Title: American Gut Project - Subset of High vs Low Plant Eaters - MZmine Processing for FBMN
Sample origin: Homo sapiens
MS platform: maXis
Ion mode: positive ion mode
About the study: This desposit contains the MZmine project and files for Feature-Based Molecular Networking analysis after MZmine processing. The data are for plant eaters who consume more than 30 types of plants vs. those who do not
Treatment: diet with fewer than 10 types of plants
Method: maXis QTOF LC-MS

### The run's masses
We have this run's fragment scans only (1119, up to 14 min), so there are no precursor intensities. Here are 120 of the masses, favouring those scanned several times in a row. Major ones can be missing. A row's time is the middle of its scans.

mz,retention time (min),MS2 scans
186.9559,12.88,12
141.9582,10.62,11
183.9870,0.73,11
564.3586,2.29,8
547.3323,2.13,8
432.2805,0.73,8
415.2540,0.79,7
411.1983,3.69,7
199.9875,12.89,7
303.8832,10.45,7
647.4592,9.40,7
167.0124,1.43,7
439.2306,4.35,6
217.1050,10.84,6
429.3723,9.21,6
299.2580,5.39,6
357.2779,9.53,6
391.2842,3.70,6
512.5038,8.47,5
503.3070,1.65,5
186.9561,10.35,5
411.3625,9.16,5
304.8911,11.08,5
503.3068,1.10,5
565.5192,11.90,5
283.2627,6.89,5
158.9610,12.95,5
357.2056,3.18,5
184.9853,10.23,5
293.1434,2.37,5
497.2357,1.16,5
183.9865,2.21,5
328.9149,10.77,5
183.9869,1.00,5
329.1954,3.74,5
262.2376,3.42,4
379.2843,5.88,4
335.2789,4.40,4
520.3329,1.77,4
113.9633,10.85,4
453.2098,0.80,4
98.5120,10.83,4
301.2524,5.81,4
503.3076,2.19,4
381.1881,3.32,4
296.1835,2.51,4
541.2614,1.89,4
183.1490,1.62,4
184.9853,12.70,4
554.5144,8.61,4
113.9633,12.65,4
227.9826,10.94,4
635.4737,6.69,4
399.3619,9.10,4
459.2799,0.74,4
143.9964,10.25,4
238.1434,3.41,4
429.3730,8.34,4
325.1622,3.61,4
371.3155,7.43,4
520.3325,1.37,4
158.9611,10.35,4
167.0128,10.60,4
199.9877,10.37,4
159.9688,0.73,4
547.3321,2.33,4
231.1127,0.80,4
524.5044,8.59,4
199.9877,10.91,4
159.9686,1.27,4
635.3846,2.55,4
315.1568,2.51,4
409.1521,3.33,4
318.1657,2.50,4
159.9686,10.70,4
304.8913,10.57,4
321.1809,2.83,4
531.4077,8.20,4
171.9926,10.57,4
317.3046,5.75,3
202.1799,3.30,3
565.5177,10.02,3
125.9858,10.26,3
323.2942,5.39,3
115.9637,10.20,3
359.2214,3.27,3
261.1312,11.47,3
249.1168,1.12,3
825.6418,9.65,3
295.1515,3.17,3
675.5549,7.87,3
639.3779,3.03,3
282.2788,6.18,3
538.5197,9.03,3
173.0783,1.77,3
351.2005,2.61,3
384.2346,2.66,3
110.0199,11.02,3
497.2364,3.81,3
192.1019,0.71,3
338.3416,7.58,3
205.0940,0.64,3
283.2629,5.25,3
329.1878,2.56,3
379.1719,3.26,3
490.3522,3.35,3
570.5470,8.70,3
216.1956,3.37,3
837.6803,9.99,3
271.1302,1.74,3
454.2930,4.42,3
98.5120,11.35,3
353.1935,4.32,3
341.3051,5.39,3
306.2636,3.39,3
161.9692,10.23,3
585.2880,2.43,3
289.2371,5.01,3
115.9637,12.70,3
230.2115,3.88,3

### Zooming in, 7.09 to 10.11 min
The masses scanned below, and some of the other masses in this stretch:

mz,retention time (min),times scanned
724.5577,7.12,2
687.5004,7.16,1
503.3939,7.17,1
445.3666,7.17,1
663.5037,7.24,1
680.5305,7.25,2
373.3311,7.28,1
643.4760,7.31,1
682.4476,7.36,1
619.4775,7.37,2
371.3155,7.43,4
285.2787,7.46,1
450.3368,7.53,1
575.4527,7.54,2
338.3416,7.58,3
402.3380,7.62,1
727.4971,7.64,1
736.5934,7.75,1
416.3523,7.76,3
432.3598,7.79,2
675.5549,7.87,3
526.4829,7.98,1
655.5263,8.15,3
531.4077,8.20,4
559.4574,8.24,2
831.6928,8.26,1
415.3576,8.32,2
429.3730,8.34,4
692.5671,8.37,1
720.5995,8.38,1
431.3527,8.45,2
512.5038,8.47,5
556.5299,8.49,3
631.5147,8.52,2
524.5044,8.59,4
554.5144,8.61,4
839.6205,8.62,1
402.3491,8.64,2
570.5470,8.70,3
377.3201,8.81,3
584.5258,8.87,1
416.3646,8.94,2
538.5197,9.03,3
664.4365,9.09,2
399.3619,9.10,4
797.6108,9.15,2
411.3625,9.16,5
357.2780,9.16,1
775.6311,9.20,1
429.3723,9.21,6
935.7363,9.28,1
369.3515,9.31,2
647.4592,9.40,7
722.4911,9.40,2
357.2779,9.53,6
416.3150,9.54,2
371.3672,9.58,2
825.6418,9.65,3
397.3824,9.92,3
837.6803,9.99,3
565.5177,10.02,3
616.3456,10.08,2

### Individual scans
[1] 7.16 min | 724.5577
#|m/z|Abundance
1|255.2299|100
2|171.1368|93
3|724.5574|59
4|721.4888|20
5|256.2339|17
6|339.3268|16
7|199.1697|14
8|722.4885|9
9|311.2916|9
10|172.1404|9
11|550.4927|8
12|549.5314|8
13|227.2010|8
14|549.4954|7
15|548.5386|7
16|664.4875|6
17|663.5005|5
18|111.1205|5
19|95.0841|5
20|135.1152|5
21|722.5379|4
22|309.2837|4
Ion formula C38H78NO11+; adduct and structure open. A better scan would help confirm this.

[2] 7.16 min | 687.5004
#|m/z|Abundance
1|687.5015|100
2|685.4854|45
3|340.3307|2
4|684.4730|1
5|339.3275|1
C36H72NaO10+; most likely C36H72O10 as [M+Na]+. No structure assigned.

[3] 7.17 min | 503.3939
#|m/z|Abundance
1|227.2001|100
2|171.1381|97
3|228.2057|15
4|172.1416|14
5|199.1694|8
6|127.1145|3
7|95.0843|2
[M+H]+ of C28H54O7; a weak lead is CCCCCCCCCCCC(=O)OCCOCCOCCOCCOC(=O)CCCCCCC or something close to it. Confidence 0.67.
Peaks: 227.2001: C14H27O2+; 199.1694: C12H23O2+; 171.1381: C10H19O2+

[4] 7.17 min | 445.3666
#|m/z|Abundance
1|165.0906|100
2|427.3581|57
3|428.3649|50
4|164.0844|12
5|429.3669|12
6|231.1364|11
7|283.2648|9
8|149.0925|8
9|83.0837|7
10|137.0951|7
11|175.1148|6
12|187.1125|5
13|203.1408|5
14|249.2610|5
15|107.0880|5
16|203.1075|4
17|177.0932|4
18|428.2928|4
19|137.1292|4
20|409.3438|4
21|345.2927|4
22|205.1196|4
Ion formula C29H49O3+; adduct and structure open. A better scan would help confirm this. Confidence 0.96.
Peaks: 428.3649: C29H48O2+•; 427.3581: C29H47O2+ loss of H2O; 409.3438: C29H45O+ loss of 2 H2O; 231.1364: C15H19O2+; 165.0906: C10H13O2+; 137.0951: C9H13O+

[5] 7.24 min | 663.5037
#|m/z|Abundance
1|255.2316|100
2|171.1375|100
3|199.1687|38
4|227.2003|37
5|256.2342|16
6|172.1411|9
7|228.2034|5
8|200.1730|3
Ion formula C36H71O10+; adduct and structure open. Another ion of the same compound would help confirm this. Confidence 0.96.
Peaks: 255.2316: C16H31O2+; 227.2003: C14H27O2+; 199.1687: C12H23O2+; 171.1375: C10H19O2+

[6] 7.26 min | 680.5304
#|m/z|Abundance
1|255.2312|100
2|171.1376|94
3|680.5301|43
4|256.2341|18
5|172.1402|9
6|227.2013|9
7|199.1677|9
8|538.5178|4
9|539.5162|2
C36H74NO10+; most likely C36H70O10 as [M+NH4]+. No structure assigned. Confidence 0.98.
Peaks: 680.5301: precursor; 538.5178: C34H68NO3+ loss of C2H6O7; 255.2312: C16H31O2+; 227.2013: C14H27O2+; 171.1376: C10H19O2+
Chance of each structure for C36H70O10 [M+NH4]+: CCCCCCCCCCCCCC(=O)OCCOCCOCCOCCOCCOCCOCCOC(=O)CCCCCCC (in silico), p=20%; something else, p=80%

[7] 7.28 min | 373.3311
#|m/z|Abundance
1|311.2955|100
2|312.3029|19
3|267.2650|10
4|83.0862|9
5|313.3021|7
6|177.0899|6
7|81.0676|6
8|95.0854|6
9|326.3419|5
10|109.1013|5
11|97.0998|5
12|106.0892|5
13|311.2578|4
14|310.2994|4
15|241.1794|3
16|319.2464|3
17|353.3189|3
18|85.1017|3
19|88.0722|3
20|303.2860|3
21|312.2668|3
[M+H]+ of C22H44O4; probably 2-(2-hydroxyethoxy)ethyl octadecanoate, CCCCCCCCCCCCCCCCCC(=O)OCCOCCO or a near isomer. Confidence 0.74. Likely class: Fatty Acyls.
Peaks: 311.2955: C20H39O2+ loss of C2H6O2; 311.2578: C19H35O3+; 109.1013: C8H13+; 95.0854: C7H11+; 83.0862: C6H11+

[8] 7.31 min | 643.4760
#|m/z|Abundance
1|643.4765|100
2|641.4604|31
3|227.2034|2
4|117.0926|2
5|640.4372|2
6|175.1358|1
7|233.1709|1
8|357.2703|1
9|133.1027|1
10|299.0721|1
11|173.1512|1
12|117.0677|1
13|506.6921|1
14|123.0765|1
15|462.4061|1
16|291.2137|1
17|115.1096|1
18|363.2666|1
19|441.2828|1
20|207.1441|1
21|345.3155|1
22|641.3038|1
Tentative composition C34H68NaO9+. A better scan would help confirm this.

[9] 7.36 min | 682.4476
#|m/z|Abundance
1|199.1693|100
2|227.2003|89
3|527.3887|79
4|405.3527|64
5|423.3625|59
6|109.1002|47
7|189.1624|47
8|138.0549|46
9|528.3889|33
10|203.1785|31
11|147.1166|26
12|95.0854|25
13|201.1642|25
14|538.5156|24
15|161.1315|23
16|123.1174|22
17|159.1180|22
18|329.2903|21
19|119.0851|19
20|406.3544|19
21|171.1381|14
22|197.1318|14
Small ions: 171.1381 C10H19O2+, 161.1315 C12H17+, 147.1166 C11H15+, 138.0549 C7H8NO2+, 123.1174 C9H15+, 119.0851 C9H11+, 109.1002 C8H13+, 95.0854 C7H11+. Formula candidates: C37H65NO8P+ 0.11.

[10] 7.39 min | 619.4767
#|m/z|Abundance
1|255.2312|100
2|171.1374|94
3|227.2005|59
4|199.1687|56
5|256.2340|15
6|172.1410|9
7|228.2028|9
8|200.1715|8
Tentative composition C34H67O9+. Another ion of the same compound would help confirm this. Confidence 0.76.
Peaks: 255.2312: C16H31O2+; 227.2005: C14H27O2+; 199.1687: C12H23O2+; 171.1374: C10H19O2+

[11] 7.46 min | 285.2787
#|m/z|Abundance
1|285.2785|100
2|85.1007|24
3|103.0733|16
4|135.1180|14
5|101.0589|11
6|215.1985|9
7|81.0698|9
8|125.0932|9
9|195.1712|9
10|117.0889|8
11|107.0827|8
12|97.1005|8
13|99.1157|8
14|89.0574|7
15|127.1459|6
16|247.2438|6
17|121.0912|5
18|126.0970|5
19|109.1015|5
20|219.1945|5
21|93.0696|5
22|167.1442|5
Ion formula C18H37O2+; adduct and structure open.

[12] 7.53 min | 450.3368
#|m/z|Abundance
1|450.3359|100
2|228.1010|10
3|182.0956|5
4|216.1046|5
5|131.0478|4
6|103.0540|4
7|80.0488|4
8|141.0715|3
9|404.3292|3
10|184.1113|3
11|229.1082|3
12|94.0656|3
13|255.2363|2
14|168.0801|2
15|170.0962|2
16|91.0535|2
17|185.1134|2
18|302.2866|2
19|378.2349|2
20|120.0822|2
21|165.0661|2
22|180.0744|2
Mass differences fit CH2O2 to 404.3292. Small ions: 170.0962 C12H12N+, 103.0540 C8H7+, 94.0656 C6H8N+, 91.0535 C7H7+, 80.0488 C5H6N+.

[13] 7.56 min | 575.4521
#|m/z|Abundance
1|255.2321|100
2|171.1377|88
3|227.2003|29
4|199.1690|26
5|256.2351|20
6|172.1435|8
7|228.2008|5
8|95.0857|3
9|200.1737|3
Tentative composition C32H63O8+. Confidence 0.64.
Peaks: 255.2321: C16H31O2+; 227.2003: C14H27O2+; 199.1690: C12H23O2+; 171.1377: C10H19O2+
Chance of each structure for C32H62O8 [M+H]+: CCCCCCCCCCCCCC(=O)OCCOCCOCCOCCOCCOC(=O)CCCCCCC (in silico), p=16%; something else, p=84%

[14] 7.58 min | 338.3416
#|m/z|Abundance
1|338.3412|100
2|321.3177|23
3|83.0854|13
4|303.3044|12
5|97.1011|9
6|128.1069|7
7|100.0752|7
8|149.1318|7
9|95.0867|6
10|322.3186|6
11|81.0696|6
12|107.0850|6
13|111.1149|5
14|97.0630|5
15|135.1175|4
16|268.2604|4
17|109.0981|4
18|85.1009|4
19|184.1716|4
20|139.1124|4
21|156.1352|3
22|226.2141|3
Ion formula C22H44NO+; adduct and structure open. A better scan would help confirm this. Confidence 0.98.
Peaks: 338.3412: precursor; 303.3044: C22H39+ loss of H2O + NH3; 149.1318: C11H17+; 139.1124: C9H15O+ loss of C13H29N; 135.1175: C10H15+; 128.1069: C7H14NO+; 107.0850: C8H11+; 100.0752: C5H10NO+; 97.1011: C7H13+; 85.1009: C6H13+; 83.0854: C6H11+; 81.0696: C6H9+

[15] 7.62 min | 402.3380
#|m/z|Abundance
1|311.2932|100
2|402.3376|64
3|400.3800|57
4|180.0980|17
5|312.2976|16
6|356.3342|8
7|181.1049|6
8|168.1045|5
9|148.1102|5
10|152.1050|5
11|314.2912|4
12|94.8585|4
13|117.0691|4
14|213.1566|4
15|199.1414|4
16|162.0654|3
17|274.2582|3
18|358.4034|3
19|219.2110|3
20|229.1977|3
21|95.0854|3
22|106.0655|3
Tentative composition C26H44NO2+. A better scan would help confirm this. Confidence 0.56.
Peaks: 402.3376: precursor; 311.2932: C20H39O2+ loss of C6H5N

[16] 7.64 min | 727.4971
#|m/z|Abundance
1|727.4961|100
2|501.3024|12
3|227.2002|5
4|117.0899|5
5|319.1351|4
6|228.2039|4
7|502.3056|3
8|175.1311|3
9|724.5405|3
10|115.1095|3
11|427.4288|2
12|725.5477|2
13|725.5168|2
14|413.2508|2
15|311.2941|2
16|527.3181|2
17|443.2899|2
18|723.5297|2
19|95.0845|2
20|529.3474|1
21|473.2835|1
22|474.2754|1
Small ions: 95.0845 C7H11+.

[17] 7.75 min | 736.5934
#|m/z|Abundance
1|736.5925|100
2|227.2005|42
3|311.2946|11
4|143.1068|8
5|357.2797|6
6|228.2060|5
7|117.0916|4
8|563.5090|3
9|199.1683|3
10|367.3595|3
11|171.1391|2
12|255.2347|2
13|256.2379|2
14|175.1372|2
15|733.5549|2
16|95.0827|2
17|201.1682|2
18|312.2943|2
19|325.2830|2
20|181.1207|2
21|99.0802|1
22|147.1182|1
Small ions: 143.1068 C8H15O2+, 117.0916 C6H13O2+.

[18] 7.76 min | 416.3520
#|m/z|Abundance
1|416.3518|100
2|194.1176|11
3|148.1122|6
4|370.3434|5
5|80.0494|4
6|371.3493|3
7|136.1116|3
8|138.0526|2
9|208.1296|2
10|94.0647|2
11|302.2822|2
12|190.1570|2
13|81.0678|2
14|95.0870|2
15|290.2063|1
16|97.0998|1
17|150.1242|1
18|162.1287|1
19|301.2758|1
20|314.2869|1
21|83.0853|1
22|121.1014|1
Tentative composition C27H46NO2+. Confidence 0.78.
Peaks: 416.3518: precursor; 302.2822: C21H36N+ loss of C6H10O2; 194.1176: C11H16NO2+; 148.1122: C10H14N+; 136.1116: C9H14N+; 121.1014: C9H13+; 94.0647: C6H8N+; 83.0853: C6H11+; 80.0494: C5H6N+

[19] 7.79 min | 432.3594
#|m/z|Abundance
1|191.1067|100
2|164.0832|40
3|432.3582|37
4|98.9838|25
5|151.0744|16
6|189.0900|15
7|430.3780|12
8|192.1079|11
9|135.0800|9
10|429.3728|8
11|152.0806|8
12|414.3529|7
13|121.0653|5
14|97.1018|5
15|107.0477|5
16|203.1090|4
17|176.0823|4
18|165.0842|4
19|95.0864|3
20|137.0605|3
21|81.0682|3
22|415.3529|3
Small ions: 152.0806 C7H10N3O+, 121.0653 C8H9O+. Formula candidates: C26H46N3O2+ 0.15.

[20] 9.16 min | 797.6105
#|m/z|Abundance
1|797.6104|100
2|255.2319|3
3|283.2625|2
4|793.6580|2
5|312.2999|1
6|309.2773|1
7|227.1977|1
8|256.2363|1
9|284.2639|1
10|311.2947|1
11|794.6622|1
[M+Na]+ of C44H86O10; a weak lead is CCCCCCCCCCCCCCCCCC(=O)OCCOCCOCCOCCOCCOCCOCCOC(=O)CCCCCCCCCCC or something close to it. Confidence 0.53. Likely class: Glycerolipids. Another ion of the same compound would help confirm this.
Peaks: 797.6104: precursor; 311.2947: C20H39O2+; 283.2625: C18H35O2+; 255.2319: C16H31O2+

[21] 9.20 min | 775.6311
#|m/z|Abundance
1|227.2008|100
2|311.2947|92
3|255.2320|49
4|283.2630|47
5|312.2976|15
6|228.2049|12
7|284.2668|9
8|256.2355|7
Appears at about the same time as scan 20, and the two masses fit one molecule, C44H86O10, as [M+Na]+ there and [M+H]+ here. The ion is then C44H87O10+.
Peaks: 311.2947: C20H39O2+; 283.2630: C18H35O2+; 255.2320: C16H31O2+; 227.2008: C14H27O2+

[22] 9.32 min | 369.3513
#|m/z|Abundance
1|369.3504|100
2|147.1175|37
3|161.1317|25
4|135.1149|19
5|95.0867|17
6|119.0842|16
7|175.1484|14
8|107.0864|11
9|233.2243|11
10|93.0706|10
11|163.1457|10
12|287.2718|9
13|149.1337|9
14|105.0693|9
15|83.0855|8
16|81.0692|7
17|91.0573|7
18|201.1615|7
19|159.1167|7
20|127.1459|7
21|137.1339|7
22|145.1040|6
Ion formula C27H45+; adduct and structure open.

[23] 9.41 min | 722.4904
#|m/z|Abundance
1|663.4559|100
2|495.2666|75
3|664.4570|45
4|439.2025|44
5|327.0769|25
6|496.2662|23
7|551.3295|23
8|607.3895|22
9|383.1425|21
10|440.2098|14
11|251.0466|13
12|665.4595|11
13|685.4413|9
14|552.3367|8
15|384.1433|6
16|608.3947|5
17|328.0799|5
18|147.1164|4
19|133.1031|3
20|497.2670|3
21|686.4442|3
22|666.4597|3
Tentative composition C44H69NO5P+. Confidence 0.58.
Peaks: 663.4559: C42H64O4P+ loss of C2H5NO; 607.3895: C38H56O4P+ loss of C6H13NO; 551.3295: C34H48O4P+ loss of C10H21NO; 495.2666: C30H40O4P+; 440.2098: C26H33O4P+•; 439.2025: C26H32O4P+; 327.0769: C18H16O4P+; 251.0466: C12H12O4P+

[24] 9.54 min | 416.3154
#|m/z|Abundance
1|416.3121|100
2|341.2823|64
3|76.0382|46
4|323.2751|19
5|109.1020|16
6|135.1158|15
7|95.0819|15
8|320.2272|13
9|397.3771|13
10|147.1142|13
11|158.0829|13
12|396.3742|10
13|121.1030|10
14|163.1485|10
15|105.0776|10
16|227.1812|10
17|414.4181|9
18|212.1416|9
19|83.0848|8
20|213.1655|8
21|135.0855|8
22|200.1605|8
Mass differences fit C2H5NO2 to 341.2823. Small ions: 163.1485 C12H19+, 135.1158 C10H15+, 83.0848 C6H11+.

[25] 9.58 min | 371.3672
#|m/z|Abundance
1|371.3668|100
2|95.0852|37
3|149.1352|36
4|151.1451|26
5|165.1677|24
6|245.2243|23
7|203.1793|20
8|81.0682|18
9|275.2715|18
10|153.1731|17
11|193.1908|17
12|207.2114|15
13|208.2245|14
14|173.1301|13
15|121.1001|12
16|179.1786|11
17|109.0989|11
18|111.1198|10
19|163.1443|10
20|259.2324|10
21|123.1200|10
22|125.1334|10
Ion formula C27H47+; adduct and structure open.

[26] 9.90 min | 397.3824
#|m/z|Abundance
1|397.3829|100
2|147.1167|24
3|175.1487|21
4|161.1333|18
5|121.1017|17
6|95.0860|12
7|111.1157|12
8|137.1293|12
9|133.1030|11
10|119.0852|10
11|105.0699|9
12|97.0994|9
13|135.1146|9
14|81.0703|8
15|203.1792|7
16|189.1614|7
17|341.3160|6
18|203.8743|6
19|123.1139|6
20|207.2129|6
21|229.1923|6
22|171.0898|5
Tentative composition C29H49+.

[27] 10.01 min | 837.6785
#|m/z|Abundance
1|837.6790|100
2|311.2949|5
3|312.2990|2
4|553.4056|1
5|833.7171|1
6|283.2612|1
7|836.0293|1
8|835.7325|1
Tentative composition C48H94NaO9+. Confidence 0.62.
Peaks: 837.6790: precursor; 553.4056: C30H58NaO7+; 311.2949: C20H39O2+; 283.2612: C18H35O2+
Chance of each structure for C48H94O9 [M+Na]+: CCCCCCCCCCCCCCCCCC(=O)OCCOCCOCCOCCOCCOCCOC(=O)CCCCCCCCCCCCCCCCC, p=49%; something else, p=51%

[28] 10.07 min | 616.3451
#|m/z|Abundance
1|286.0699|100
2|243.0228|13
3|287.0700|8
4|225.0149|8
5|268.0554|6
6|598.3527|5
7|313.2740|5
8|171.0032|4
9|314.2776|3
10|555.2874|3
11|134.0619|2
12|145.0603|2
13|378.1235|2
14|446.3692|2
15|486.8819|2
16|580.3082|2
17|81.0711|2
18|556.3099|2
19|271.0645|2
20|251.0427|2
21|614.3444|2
C27H55NO12P+; most likely C27H54NO12P as [M+H]+. No structure assigned. Confidence 0.76. Likely class: Glycerophospholipids.
Peaks: 313.2740: C19H37O3+; 286.0699: C15H12NO5+; 225.0149: C6H10O7P+

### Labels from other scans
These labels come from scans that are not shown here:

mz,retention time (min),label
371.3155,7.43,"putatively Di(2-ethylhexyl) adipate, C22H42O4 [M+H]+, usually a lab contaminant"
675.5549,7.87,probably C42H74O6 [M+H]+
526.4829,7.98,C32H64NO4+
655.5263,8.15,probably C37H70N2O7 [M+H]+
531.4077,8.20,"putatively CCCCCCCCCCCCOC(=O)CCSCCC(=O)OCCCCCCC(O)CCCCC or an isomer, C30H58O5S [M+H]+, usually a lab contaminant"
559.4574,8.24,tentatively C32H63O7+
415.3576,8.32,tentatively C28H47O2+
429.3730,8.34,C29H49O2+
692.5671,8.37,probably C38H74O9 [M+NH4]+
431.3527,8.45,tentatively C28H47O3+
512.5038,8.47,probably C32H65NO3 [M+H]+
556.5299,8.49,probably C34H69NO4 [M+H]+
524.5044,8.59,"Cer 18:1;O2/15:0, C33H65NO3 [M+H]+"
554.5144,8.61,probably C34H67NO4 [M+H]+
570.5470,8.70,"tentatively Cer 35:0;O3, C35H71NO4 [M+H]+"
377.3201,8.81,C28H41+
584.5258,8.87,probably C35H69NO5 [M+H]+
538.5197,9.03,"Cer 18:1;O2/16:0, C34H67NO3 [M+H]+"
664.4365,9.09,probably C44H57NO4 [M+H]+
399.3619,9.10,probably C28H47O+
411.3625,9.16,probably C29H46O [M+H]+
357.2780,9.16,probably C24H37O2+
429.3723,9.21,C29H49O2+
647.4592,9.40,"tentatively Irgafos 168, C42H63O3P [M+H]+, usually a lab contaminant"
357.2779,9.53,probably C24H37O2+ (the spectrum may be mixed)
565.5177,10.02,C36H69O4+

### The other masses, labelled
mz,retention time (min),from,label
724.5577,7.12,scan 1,probably C38H78NO11+
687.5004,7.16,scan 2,probably C36H72O10 [M+Na]+
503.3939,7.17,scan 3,"tentatively CCCCCCCCCCCC(=O)OCCOCCOCCOCCOC(=O)CCCCCCC or an isomer, C28H54O7 [M+H]+, usually a lab contaminant"
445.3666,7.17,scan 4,probably C29H49O3+
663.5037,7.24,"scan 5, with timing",probably [M+H]+ of the molecule that gives 680.5305 (C36H70O10)
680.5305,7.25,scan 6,probably C36H70O10 [M+NH4]+
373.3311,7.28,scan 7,"likely 2-(2-hydroxyethoxy)ethyl octadecanoate or an isomer, C22H44O4 [M+H]+, usually a lab contaminant"
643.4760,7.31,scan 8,tentatively C34H68NaO9+
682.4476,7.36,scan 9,no label
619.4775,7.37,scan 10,tentatively C34H67O9+
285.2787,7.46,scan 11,probably C18H37O2+
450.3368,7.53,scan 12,no label
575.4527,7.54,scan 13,tentatively C32H63O8+
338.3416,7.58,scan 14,probably C22H44NO+
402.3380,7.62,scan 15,tentatively C26H44NO2+
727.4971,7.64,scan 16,no label
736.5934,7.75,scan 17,no label
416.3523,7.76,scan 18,tentatively C27H46NO2+
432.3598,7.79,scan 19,no label
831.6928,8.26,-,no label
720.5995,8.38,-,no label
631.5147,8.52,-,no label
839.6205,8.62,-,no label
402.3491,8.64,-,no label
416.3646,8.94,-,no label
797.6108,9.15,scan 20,"tentatively CCCCCCCCCCCCCCCCCC(=O)OCCOCCOCCOCCOCCOCCOCCOC(=O)CCCCCCCCCCC or an isomer, C44H86O10 [M+Na]+, usually a lab contaminant"
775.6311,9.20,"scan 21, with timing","probably [M+H]+ of the molecule that gives 797.6108 (C44H86O10), usually a lab contaminant"
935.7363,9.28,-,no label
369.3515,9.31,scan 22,probably C27H45+
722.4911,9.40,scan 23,tentatively C44H69NO5P+
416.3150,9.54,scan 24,no label
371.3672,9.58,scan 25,probably C27H47+
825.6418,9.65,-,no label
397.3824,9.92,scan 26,tentatively C29H49+
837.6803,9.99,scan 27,tentatively C48H94NaO9+
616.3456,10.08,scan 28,probably C27H54NO12P [M+H]+

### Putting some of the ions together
- At 7.25 min, 2 masses probably come from one molecule, C36H70O10: 680.5305 [M+NH4]+ and 663.5037 [M+H]+.
- At 9.15 min, 2 masses probably come from one molecule, tentatively CCCCCCCCCCCCCCCCCC(=O)OCCOCCOCCOCCOCCOCCOCCOC(=O)CCCCCCCCCCC or an isomer (C44H86O10), usually a lab contaminant: 797.6108 [M+Na]+ and 775.6311 [M+H]+.